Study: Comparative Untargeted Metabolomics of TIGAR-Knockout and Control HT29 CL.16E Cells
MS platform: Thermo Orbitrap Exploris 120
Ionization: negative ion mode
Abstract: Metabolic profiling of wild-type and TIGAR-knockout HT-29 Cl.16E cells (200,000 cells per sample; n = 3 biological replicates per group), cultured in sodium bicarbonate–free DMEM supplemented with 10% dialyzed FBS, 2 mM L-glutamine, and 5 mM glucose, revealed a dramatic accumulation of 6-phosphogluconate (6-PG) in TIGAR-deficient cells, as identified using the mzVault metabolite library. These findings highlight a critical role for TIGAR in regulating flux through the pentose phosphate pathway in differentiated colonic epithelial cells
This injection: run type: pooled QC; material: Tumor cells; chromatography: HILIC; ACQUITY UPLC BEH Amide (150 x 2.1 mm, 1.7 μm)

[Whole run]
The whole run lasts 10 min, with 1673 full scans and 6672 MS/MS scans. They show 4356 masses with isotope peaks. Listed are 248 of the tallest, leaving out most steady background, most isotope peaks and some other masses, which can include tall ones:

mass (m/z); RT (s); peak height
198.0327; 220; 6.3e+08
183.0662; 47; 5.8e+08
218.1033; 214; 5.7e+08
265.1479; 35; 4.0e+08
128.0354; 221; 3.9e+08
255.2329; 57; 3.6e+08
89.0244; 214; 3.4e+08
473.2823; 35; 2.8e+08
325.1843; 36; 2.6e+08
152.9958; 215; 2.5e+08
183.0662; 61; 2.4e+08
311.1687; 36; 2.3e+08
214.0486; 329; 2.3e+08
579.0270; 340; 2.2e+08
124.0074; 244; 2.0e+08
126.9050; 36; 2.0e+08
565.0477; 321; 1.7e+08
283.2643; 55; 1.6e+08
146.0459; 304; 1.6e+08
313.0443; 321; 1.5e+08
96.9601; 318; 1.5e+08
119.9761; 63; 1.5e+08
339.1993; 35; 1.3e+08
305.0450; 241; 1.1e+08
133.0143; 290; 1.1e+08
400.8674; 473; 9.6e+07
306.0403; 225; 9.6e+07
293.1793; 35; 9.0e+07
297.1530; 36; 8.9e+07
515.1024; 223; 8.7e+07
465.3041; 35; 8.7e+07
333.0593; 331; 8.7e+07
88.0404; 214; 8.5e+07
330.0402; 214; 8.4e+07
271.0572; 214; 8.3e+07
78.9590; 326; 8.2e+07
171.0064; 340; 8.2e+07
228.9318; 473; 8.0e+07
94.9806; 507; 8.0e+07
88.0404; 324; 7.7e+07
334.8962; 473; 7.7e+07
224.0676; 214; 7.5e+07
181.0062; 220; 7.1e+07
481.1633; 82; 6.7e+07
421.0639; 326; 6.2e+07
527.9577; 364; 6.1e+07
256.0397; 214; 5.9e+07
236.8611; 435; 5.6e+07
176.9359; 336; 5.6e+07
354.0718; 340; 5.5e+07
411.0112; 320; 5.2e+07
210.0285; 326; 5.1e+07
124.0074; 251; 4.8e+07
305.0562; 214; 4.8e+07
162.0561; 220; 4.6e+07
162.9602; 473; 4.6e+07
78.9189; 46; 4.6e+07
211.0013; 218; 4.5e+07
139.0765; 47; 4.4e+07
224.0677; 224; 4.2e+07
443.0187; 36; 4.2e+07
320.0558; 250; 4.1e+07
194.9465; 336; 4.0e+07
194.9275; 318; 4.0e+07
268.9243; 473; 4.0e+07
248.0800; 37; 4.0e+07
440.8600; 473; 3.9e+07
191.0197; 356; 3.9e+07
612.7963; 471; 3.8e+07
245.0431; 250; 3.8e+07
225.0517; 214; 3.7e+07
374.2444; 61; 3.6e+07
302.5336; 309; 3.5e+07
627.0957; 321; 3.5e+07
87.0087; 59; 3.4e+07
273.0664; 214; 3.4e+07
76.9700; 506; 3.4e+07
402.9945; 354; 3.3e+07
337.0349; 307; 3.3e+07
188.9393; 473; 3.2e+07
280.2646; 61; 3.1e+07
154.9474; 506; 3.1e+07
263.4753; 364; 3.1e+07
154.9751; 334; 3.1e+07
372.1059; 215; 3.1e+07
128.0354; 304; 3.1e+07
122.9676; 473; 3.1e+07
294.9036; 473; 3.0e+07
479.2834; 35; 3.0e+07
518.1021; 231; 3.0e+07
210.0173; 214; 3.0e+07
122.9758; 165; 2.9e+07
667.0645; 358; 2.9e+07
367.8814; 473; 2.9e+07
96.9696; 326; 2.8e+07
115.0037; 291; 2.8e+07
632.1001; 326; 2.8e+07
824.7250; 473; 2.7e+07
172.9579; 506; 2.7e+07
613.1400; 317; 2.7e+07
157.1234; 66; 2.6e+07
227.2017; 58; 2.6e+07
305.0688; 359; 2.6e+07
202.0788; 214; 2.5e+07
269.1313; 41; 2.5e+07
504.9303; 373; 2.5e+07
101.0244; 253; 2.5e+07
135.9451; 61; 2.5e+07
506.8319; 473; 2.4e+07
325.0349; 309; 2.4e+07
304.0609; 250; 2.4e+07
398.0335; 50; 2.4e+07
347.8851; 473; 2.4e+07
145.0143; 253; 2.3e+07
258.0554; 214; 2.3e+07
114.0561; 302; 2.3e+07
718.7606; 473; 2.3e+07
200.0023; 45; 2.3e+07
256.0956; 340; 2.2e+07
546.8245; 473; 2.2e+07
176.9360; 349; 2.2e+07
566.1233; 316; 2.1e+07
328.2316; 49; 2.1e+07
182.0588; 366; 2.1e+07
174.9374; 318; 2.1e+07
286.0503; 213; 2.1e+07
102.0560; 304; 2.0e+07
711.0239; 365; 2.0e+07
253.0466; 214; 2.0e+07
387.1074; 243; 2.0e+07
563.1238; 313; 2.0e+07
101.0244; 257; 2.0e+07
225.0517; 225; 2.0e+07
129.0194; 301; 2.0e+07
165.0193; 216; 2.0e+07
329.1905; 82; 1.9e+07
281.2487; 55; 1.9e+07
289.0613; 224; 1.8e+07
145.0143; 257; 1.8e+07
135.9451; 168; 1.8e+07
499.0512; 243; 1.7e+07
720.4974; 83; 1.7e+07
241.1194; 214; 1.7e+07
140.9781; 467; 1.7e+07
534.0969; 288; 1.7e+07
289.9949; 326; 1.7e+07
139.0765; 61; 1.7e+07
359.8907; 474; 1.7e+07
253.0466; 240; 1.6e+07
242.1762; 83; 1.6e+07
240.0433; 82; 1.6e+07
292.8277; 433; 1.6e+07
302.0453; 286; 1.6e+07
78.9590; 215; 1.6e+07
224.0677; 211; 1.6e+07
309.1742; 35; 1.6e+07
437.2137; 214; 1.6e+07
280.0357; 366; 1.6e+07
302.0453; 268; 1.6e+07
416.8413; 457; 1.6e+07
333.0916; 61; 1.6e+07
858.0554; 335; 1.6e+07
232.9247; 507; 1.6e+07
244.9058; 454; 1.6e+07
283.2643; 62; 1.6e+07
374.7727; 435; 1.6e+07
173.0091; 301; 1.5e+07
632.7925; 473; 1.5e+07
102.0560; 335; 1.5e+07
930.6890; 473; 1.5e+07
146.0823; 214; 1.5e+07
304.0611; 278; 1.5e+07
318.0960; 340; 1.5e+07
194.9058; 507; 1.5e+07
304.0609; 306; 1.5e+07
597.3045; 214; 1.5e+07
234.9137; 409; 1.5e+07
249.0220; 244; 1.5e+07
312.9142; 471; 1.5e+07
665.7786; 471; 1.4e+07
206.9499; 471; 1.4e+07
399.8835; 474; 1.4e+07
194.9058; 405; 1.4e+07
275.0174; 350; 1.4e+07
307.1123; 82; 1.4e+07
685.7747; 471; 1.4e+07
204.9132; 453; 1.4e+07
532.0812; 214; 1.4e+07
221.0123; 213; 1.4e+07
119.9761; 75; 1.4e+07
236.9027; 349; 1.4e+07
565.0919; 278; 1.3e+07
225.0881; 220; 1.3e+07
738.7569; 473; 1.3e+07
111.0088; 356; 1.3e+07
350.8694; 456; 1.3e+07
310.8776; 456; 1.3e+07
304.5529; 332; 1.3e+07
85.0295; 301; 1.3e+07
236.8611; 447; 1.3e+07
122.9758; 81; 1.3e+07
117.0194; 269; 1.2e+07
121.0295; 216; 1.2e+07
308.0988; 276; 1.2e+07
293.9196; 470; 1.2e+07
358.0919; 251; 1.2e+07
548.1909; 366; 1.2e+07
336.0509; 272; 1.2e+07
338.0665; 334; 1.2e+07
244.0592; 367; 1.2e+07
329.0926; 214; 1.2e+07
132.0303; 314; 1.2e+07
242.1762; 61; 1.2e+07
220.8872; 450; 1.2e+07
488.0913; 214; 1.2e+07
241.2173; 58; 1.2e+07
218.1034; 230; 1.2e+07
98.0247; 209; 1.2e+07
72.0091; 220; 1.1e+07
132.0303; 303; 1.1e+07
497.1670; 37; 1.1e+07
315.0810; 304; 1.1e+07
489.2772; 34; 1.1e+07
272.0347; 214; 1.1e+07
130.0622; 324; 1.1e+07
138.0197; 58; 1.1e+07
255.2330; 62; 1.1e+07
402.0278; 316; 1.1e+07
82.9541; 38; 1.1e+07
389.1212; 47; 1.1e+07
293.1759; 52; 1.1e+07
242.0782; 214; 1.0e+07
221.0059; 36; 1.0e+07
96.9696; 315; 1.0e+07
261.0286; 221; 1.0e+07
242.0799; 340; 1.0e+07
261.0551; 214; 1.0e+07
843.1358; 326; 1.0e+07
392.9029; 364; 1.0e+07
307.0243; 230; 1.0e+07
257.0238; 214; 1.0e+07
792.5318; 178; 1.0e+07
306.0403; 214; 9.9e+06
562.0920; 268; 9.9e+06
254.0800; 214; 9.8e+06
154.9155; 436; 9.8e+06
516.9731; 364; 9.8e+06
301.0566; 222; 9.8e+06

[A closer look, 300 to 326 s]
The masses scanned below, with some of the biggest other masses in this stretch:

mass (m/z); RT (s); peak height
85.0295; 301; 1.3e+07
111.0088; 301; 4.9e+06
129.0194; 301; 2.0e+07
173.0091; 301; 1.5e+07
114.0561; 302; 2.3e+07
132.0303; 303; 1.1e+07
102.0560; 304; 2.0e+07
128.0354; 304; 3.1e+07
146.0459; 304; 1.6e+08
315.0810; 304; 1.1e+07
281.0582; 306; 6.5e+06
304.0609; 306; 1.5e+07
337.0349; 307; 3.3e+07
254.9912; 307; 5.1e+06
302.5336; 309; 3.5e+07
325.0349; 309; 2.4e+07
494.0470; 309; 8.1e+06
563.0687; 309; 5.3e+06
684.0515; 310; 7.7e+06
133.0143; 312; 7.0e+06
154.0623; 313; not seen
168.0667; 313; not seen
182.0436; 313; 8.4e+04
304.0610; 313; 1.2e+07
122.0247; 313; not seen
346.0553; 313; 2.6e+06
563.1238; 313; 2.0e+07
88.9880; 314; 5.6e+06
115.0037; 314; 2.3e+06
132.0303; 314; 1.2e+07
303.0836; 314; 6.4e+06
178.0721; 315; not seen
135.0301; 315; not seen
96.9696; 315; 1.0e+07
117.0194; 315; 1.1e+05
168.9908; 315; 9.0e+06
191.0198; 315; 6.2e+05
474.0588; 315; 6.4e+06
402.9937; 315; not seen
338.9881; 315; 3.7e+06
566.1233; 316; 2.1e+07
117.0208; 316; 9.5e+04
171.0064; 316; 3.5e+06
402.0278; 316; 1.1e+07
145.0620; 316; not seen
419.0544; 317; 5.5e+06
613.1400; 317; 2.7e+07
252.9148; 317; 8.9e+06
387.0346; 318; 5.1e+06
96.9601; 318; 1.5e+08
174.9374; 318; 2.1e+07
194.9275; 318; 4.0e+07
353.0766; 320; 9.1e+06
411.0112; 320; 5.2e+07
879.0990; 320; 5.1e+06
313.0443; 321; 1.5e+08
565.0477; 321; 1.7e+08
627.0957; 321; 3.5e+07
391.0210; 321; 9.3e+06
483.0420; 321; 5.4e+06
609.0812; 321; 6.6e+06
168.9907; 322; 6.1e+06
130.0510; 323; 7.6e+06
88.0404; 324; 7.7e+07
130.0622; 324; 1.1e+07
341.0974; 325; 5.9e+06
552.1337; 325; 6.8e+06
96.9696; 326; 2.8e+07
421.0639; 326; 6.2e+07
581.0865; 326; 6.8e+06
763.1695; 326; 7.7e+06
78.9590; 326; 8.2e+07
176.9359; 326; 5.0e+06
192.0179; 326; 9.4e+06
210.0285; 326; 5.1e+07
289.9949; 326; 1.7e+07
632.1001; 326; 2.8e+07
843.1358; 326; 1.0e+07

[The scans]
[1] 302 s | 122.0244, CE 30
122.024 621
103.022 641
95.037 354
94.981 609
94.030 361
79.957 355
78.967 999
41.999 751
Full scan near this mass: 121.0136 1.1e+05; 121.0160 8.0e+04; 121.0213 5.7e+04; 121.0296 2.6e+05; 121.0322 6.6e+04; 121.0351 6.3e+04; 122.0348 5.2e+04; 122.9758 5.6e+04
Ion C6H4NO2-, likely [M-H]- of C6H5NO2; structure open.

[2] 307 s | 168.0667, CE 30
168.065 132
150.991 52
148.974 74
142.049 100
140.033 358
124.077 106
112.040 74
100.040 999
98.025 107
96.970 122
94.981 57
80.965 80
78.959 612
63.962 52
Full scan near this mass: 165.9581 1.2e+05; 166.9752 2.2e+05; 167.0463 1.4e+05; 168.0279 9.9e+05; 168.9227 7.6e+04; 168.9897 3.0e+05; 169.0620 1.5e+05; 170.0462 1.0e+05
Best ion formula, uncertain: C8H10NO3-. (p = 0.78).
Peak formulas, by exact mass: m/z 168.065 C8H10NO3- precursor | m/z 124.077 C7H10NO- loss of CO2 | m/z 112.040 C5H6NO2- loss of C3H4O | m/z 100.040 C4H6NO2- loss of C4H4O | m/z 98.025 C4H4NO2- loss of C4H6O

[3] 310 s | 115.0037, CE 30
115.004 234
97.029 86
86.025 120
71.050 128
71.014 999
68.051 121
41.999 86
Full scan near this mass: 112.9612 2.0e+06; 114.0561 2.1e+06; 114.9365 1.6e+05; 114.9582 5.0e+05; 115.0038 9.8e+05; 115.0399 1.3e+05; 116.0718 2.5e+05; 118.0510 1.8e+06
Ion formula C4H3O4-; adduct and structure open. This scan alone may not settle the call. (p = 0.98).
Peak formulas, by exact mass: m/z 115.004 C4H3O4- precursor | m/z 71.014 C3H3O2- loss of CO2

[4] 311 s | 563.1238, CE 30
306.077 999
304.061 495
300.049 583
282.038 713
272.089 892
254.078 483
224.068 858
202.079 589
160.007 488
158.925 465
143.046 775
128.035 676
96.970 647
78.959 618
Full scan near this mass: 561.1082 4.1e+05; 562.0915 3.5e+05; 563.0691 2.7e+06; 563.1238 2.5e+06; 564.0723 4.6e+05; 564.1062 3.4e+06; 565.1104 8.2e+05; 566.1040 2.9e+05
Fragments with one fitting formula: 143.046 C5H7N2O3-, 128.035 C5H6NO3-. No confident formula. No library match. The spectrum may be mixed.

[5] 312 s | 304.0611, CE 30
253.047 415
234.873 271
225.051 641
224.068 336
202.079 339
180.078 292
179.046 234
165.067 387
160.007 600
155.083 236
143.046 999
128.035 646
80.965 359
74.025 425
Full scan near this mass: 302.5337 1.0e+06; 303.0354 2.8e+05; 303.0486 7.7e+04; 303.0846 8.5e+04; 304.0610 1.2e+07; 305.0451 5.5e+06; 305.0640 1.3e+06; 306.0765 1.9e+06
Ion C10H14N3O6S-, likely [M-H]- of C10H15N3O6S; structure open. (p = 0.73). Likely class: Carboxylic acids and derivatives.
Peak formulas, by exact mass: m/z 253.047 C10H9N2O6- | m/z 225.051 C9H9N2O5- loss of CH5NOS | m/z 224.068 C9H10N3O4- loss of CH4O2S | m/z 180.078 C8H10N3O2- | m/z 179.046 C8H7N2O3- | m/z 165.067 C8H9N2O2- | m/z 160.007 C5H6NO3S- | m/z 155.083 C7H11N2O2- | m/z 143.046 C5H7N2O3- | m/z 128.035 C5H6NO3- | m/z 80.965 HO3S- | m/z 74.025 C2H4NO2-

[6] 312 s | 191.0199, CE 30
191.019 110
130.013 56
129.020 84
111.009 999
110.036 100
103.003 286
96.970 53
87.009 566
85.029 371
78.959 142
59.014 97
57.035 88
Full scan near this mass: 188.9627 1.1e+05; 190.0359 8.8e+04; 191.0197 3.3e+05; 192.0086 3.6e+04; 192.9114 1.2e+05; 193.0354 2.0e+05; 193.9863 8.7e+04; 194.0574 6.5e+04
Citric acid, C6H8O7, [M-H]-, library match (level 2). SMILES O=C(O)CC(O)(CC(=O)O)C(=O)O.
Peak formulas, by exact mass: m/z 191.019 C6H7O7- precursor | m/z 129.020 C5H5O4- loss of CH2O3 | m/z 111.009 C5H3O3- loss of CH4O4 | m/z 87.009 C3H3O3- | m/z 85.029 C4H5O2- | m/z 59.014 C2H3O2- acetate or sugar cross-ring ion | m/z 57.035 C3H5O-

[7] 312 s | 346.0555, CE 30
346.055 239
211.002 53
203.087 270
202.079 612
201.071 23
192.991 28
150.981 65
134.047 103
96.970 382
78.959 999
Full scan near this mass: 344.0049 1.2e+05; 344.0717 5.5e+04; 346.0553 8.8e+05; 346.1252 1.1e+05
Best ion formula, uncertain: C10H13N5O7P-. (p = 0.83).
Peak formulas, by exact mass: m/z 346.055 C10H13N5O7P- precursor | m/z 211.002 C6H4N4O3P- | m/z 134.047 C5H4N5- | m/z 96.970 H2O4P- | m/z 78.959 O3P-

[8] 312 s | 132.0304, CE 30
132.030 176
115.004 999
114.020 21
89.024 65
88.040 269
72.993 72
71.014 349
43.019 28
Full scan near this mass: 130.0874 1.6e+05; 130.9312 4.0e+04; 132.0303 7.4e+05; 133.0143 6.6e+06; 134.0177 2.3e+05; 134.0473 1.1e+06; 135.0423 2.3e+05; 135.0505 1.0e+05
Ion formula C4H6NO4-; adduct and structure open. (p = 1.00). Likely class: Carboxylic acids and derivatives.
Peak formulas, by exact mass: m/z 132.030 C4H6NO4- precursor | m/z 115.004 C4H3O4- loss of NH3 | m/z 89.024 C3H5O3- loss of HNCO | m/z 88.040 C3H6NO2- loss of CO2 | m/z 72.993 C2HO3- loss of C2H5NO | m/z 71.014 C3H3O2- loss of CH3NO2

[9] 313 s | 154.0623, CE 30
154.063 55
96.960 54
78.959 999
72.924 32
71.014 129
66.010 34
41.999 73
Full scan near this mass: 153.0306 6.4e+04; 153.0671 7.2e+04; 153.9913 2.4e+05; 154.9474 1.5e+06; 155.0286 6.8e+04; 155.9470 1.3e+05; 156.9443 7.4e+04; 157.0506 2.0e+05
Ion formula C6H8N3O2-; adduct and structure open. Some main peaks are unassigned, so the spectrum may be mixed.

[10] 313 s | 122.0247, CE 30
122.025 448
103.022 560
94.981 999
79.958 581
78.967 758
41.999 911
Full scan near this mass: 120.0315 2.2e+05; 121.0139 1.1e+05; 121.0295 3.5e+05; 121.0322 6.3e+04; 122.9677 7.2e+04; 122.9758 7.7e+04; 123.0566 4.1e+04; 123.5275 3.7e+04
Ion C6H4NO2-, likely [M-H]- of C6H5NO2; structure open.

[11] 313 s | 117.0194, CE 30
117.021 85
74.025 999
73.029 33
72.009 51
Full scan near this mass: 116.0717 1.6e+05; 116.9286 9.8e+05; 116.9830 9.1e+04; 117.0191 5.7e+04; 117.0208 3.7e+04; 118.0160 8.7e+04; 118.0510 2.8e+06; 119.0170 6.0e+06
Ion formula C4H5O4-; adduct and structure open. Some main peaks are unassigned, so the spectrum may be mixed. The spectrum may be mixed.

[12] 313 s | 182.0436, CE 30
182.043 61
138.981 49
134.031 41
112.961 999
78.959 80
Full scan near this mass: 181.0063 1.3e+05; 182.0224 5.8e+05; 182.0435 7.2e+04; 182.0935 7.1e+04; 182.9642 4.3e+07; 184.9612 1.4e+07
Best ion formula, uncertain: C6H9NNaO4-. Another ion of the same compound would help confirm this. Some main peaks are unassigned, so the spectrum may be mixed. The spectrum may be mixed.

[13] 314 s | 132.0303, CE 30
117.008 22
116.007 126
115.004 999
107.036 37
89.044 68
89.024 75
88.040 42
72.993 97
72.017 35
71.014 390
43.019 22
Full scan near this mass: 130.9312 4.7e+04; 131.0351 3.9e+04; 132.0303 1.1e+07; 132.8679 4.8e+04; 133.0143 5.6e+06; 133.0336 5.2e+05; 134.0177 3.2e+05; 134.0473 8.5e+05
Ion formula C4H6NO4-; adduct and structure open. (p = 0.98). Likely class: Carboxylic acids and derivatives. This scan alone may not settle the call.
Peak formulas, by exact mass: m/z 115.004 C4H3O4- loss of NH3 | m/z 89.024 C3H5O3- loss of HNCO | m/z 88.040 C3H6NO2- loss of CO2 | m/z 72.993 C2HO3- loss of C2H5NO | m/z 71.014 C3H3O2- loss of CH3NO2

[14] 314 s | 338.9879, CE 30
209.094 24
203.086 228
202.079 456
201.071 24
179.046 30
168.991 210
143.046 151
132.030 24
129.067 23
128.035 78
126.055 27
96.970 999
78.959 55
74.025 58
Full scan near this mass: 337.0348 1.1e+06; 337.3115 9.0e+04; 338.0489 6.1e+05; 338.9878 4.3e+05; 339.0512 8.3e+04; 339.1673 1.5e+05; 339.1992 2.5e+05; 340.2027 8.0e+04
Ion formula C6H13O12P2-; adduct and structure open. This scan alone may not settle the call. (p = 0.98) The spectrum may be mixed.
Peak formulas, by exact mass: m/z 168.991 C3H6O6P- | m/z 96.970 H2O4P- | m/z 78.959 O3P-

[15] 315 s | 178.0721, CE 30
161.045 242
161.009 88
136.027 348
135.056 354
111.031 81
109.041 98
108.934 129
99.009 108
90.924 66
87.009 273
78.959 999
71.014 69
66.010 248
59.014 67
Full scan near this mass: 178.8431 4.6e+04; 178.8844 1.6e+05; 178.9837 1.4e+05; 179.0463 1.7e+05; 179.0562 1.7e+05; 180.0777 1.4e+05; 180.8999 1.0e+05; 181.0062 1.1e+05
Best ion formula, uncertain: C6H12NO5-. Some main peaks are unassigned, so the spectrum may be mixed.

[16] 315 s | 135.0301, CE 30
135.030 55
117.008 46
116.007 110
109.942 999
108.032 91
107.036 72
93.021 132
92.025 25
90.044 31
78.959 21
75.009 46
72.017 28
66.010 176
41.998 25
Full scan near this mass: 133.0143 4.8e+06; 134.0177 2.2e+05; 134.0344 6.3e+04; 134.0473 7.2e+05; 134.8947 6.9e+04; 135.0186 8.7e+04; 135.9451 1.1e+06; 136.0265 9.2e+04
Ion C4H7O5-, likely [M-H]- of C4H8O5; structure open.

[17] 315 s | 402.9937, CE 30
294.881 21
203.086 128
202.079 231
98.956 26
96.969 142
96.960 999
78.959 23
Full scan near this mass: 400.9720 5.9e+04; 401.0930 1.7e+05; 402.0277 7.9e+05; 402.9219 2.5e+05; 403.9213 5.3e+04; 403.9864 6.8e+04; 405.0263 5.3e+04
Reads as inorganic or metal-containing ion. (p = 0.80)

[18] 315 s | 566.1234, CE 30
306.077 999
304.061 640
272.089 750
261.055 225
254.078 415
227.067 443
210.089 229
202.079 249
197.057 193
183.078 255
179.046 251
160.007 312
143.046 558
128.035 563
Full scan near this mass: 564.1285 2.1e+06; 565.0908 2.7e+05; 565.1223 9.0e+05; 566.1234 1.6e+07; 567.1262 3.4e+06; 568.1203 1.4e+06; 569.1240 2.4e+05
Fragments with one fitting formula: 143.046 C5H7N2O3-, 128.035 C5H6NO3-. Candidate ion formulas, none certain: C27H24N3O9S- 0.38; C18H24N5O16- 0.09. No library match.

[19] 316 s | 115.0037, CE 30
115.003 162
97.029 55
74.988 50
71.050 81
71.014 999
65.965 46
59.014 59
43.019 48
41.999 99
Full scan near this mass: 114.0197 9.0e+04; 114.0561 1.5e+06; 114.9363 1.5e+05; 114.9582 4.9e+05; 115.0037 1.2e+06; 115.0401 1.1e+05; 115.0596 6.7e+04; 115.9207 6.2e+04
Ion formula C4H3O4-; adduct and structure open. (p = 1.00).
Peak formulas, by exact mass: m/z 115.003 C4H3O4- precursor | m/z 71.014 C3H3O2- loss of CO2 | m/z 59.014 C2H3O2- loss of C2O2 | m/z 43.019 C2H3O- loss of C2O3

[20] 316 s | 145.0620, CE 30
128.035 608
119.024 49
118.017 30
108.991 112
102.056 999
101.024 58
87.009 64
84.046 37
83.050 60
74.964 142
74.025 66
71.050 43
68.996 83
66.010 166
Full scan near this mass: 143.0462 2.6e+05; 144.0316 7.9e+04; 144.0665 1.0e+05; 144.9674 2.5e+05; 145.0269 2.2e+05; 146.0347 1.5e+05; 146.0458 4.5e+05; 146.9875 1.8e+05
Ion C5H9N2O3-, likely [M-H]- of C5H10N2O3; structure open. (p = 0.96). Likely class: Carboxylic acids and derivatives.
Peak formulas, by exact mass: m/z 128.035 C5H6NO3- loss of NH3 | m/z 102.056 C4H8NO2- loss of HNCO | m/z 101.024 C4H5O3- loss of CH4N2 | m/z 87.009 C3H3O3- loss of C2H6N2 | m/z 74.025 C2H4NO2- loss of C3H5NO | m/z 71.050 C4H7O- loss of CH2N2O2
Structure candidates for C5H10N2O3 [M-H]-, most likely first: 23% Glutamine, NC(=O)CCC(N)C(=O)O | 8% 4-Ureido-butyric acid, NC(=O)NCCCC(=O)O | 69% something else

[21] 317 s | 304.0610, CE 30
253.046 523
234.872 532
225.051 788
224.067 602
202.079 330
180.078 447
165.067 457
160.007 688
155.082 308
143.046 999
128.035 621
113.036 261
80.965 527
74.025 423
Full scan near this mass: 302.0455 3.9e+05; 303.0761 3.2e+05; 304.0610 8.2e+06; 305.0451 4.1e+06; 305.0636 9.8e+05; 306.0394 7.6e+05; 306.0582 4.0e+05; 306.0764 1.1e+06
Best ion formula, uncertain: C10H14N3O6S-. (p = 0.79). Likely class: Carboxylic acids and derivatives.
Peak formulas, by exact mass: m/z 253.046 C10H9N2O6- | m/z 225.051 C9H9N2O5- loss of CH5NOS | m/z 224.067 C9H10N3O4- loss of CH4O2S | m/z 180.078 C8H10N3O2- | m/z 165.067 C8H9N2O2- | m/z 160.007 C5H6NO3S- | m/z 155.082 C7H11N2O2- | m/z 143.046 C5H7N2O3- | m/z 128.035 C5H6NO3- | m/z 113.036 C4H5N2O2- | m/z 80.965 HO3S- | m/z 74.025 C2H4NO2-

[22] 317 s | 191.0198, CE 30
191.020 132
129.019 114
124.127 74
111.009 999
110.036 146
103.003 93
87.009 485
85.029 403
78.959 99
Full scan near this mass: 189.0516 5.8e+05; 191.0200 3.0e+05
[M-H]- of C6H8O7; probably Citric acid, O=C(O)CC(O)(CC(=O)O)C(=O)O or a near isomer. (p = 0.80).
Peak formulas, by exact mass: m/z 191.020 C6H7O7- precursor | m/z 129.019 C5H5O4- loss of CH2O3 | m/z 111.009 C5H3O3- loss of CH4O4 | m/z 103.003 C3H3O4- loss of C3H4O3 | m/z 87.009 C3H3O3- | m/z 85.029 C4H5O2-
Structure candidates for C6H8O7 [M-H]-, most likely first: 40% Citric acid, O=C(O)CC(O)(CC(=O)O)C(=O)O | 3% Isocitric acid, O=C(O)CC(C(=O)O)C(O)C(=O)O | 57% something else

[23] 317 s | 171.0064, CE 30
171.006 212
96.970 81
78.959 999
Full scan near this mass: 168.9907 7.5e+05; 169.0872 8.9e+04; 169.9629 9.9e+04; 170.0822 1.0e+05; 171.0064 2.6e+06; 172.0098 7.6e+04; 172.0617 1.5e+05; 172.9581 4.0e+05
Best ion formula, uncertain: C3H8O6P-. May be an in-source fragment. (p = 0.82).
Peak formulas, by exact mass: m/z 171.006 C3H8O6P- precursor | m/z 96.970 H2O4P- loss of C3H6O2 | m/z 78.959 O3P- loss of C3H8O3

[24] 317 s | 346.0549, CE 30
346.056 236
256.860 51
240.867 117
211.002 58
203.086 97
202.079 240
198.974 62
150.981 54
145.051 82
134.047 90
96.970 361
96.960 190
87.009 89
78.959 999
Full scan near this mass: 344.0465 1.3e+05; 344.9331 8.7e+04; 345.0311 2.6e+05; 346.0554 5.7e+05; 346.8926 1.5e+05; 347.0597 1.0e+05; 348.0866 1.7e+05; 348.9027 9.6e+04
Reads as inorganic or metal-containing ion. (p = 0.80)

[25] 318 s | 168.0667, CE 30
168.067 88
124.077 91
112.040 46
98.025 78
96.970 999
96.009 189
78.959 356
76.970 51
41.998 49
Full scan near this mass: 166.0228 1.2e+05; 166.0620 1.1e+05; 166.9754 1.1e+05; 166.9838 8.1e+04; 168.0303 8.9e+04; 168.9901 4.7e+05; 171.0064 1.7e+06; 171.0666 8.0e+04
Best ion formula, uncertain: C8H10NO3-. This scan alone may not settle the call. Some main peaks are unassigned, so the spectrum may be mixed.

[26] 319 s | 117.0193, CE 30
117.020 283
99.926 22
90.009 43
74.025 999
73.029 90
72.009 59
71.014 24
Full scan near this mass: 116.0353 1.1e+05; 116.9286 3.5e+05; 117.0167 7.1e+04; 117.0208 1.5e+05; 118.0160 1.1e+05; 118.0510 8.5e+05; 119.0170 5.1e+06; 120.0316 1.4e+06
Ion formula C4H5O4-; adduct and structure open. The spectrum may be mixed.

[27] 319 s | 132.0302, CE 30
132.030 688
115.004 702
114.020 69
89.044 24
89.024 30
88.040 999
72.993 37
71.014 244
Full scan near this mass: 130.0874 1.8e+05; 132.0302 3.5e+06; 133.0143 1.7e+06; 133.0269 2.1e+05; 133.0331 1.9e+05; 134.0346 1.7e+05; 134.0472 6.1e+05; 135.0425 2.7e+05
Ion formula C4H6NO4-; adduct and structure open. (p = 1.00). Likely class: Carboxylic acids and derivatives.
Peak formulas, by exact mass: m/z 132.030 C4H6NO4- precursor | m/z 115.004 C4H3O4- loss of NH3 | m/z 114.020 C4H4NO3- loss of H2O | m/z 88.040 C3H6NO2- loss of CO2 | m/z 71.014 C3H3O2- loss of CH3NO2

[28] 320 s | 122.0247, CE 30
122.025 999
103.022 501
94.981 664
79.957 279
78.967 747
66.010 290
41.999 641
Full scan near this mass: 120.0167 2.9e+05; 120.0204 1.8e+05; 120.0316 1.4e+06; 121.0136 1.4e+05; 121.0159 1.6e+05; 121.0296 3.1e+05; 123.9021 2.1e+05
Ion C6H4NO2-, likely [M-H]- of C6H5NO2; structure open.

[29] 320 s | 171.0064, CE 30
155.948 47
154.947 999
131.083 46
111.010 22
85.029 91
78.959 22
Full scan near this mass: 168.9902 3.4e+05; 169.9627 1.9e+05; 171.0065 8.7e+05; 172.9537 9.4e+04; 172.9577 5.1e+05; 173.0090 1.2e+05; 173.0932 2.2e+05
Reads as inorganic or metal-containing ion. (p = 0.80)

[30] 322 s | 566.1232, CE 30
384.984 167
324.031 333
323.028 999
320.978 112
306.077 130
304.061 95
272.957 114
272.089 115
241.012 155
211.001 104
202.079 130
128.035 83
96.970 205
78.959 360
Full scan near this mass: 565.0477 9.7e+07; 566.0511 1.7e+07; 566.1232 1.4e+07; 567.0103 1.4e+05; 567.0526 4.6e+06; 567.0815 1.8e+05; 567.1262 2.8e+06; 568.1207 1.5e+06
Fragments with one fitting formula: 128.035 C5H6NO3-. No confident formula. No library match. The spectrum may be mixed.

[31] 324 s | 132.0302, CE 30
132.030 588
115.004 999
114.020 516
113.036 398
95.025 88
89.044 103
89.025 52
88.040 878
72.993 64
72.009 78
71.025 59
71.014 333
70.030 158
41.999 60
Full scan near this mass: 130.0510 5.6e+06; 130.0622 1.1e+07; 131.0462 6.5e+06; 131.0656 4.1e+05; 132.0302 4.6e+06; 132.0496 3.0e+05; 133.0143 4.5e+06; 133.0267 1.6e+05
Ion formula C4H6NO4-; adduct and structure open. (p = 1.00).
Peak formulas, by exact mass: m/z 132.030 C4H6NO4- precursor | m/z 115.004 C4H3O4- loss of NH3 | m/z 114.020 C4H4NO3- loss of H2O | m/z 89.025 C3H5O3- loss of HNCO | m/z 88.040 C3H6NO2- loss of CO2 | m/z 72.993 C2HO3- loss of C2H5NO | m/z 72.009 C2H2NO2- loss of C2H4O2 | m/z 71.014 C3H3O2- loss of CH3NO2 | m/z 70.030 C3H4NO- loss of CH2O3 | m/z 41.999 CNO- loss of C3H6O3

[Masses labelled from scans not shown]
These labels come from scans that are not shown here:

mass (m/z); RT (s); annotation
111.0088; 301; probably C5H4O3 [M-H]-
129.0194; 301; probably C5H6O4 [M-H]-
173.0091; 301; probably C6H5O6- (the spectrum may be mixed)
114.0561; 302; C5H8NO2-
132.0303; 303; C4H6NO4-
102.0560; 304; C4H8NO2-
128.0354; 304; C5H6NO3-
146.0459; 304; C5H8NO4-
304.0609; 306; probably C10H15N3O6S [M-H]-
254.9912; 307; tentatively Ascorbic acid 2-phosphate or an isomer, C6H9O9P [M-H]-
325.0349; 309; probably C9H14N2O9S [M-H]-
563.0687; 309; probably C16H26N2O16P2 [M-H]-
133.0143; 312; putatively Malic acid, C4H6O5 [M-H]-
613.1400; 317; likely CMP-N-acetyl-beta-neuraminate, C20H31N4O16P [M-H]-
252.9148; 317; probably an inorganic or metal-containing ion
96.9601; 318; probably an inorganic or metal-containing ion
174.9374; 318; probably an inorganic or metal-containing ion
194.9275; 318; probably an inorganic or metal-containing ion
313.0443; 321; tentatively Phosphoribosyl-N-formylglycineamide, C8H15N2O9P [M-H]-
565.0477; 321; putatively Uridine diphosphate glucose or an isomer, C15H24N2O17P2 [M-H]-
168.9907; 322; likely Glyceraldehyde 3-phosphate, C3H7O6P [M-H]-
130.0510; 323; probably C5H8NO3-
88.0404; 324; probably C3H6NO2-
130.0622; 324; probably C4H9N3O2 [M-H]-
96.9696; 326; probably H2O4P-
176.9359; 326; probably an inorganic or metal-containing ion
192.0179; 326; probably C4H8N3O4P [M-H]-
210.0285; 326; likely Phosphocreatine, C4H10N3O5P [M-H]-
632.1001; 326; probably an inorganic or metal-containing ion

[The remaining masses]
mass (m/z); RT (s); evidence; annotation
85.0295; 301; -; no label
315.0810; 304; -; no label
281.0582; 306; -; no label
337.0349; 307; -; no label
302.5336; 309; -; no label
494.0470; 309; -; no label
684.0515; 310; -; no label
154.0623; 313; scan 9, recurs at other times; probably C6H8N3O2- (the spectrum may be mixed) (not in the survey scan, so doubtful) (perhaps background, or a peak's tail)
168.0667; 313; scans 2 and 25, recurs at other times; tentatively C8H10NO3- (not in the survey scan, so doubtful) (perhaps background, or a peak's tail)
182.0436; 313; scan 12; tentatively C6H9NNaO4- (the spectrum may be mixed)
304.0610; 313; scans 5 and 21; probably C10H15N3O6S [M-H]-
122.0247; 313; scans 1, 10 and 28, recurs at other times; probably C6H5NO2 [M-H]- (not in the survey scan, so doubtful) (perhaps background, or a peak's tail)
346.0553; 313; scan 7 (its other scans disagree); tentatively C10H13N5O7P-
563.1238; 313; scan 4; no label
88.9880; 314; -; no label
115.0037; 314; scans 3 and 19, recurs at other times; probably C4H3O4- (perhaps background, or a peak's tail)
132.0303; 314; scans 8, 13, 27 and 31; C4H6NO4-
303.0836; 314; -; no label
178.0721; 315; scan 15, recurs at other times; tentatively C6H12NO5- (the spectrum may be mixed) (not in the survey scan, so doubtful) (perhaps background, or a peak's tail)
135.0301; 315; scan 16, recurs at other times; probably C4H8O5 [M-H]- (not in the survey scan, so doubtful) (perhaps background, or a peak's tail)
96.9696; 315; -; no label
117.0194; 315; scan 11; probably C4H5O4- (the spectrum may be mixed)
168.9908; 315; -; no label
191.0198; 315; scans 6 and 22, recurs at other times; putatively Citric acid, C6H8O7 [M-H]- (perhaps background, or a peak's tail)
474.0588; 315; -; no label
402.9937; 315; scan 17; probably an inorganic or metal-containing ion (not in the survey scan, so doubtful)
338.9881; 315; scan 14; probably C6H13O12P2- (the spectrum may be mixed)
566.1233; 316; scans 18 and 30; no label
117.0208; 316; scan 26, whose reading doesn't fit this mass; no label
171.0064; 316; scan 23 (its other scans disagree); tentatively C3H8O6P-
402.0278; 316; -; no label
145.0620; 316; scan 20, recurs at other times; probably C5H10N2O3 [M-H]- (not in the survey scan, so doubtful) (perhaps background, or a peak's tail)
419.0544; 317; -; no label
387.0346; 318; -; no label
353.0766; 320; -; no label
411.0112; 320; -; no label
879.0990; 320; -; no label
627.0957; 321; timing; probably [2M-H]- of the molecule that gives 313.0443 (tentatively Phosphoribosyl-N-formylglycineamide)
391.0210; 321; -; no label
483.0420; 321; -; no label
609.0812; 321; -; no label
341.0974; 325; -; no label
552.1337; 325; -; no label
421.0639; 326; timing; probably [2M-H]- of the molecule that gives 210.0285 (likely Phosphocreatine)
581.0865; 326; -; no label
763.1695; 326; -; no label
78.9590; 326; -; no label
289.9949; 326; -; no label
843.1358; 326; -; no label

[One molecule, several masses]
- At 321 s, 2 masses probably come from one molecule, tentatively Phosphoribosyl-N-formylglycineamide (C8H15N2O9P): 313.0443 [M-H]- and 627.0957 [2M-H]-.
- At 326 s, 2 masses probably come from one molecule, likely Phosphocreatine (C4H10N3O5P): 210.0285 [M-H]- and 421.0639 [2M-H]-.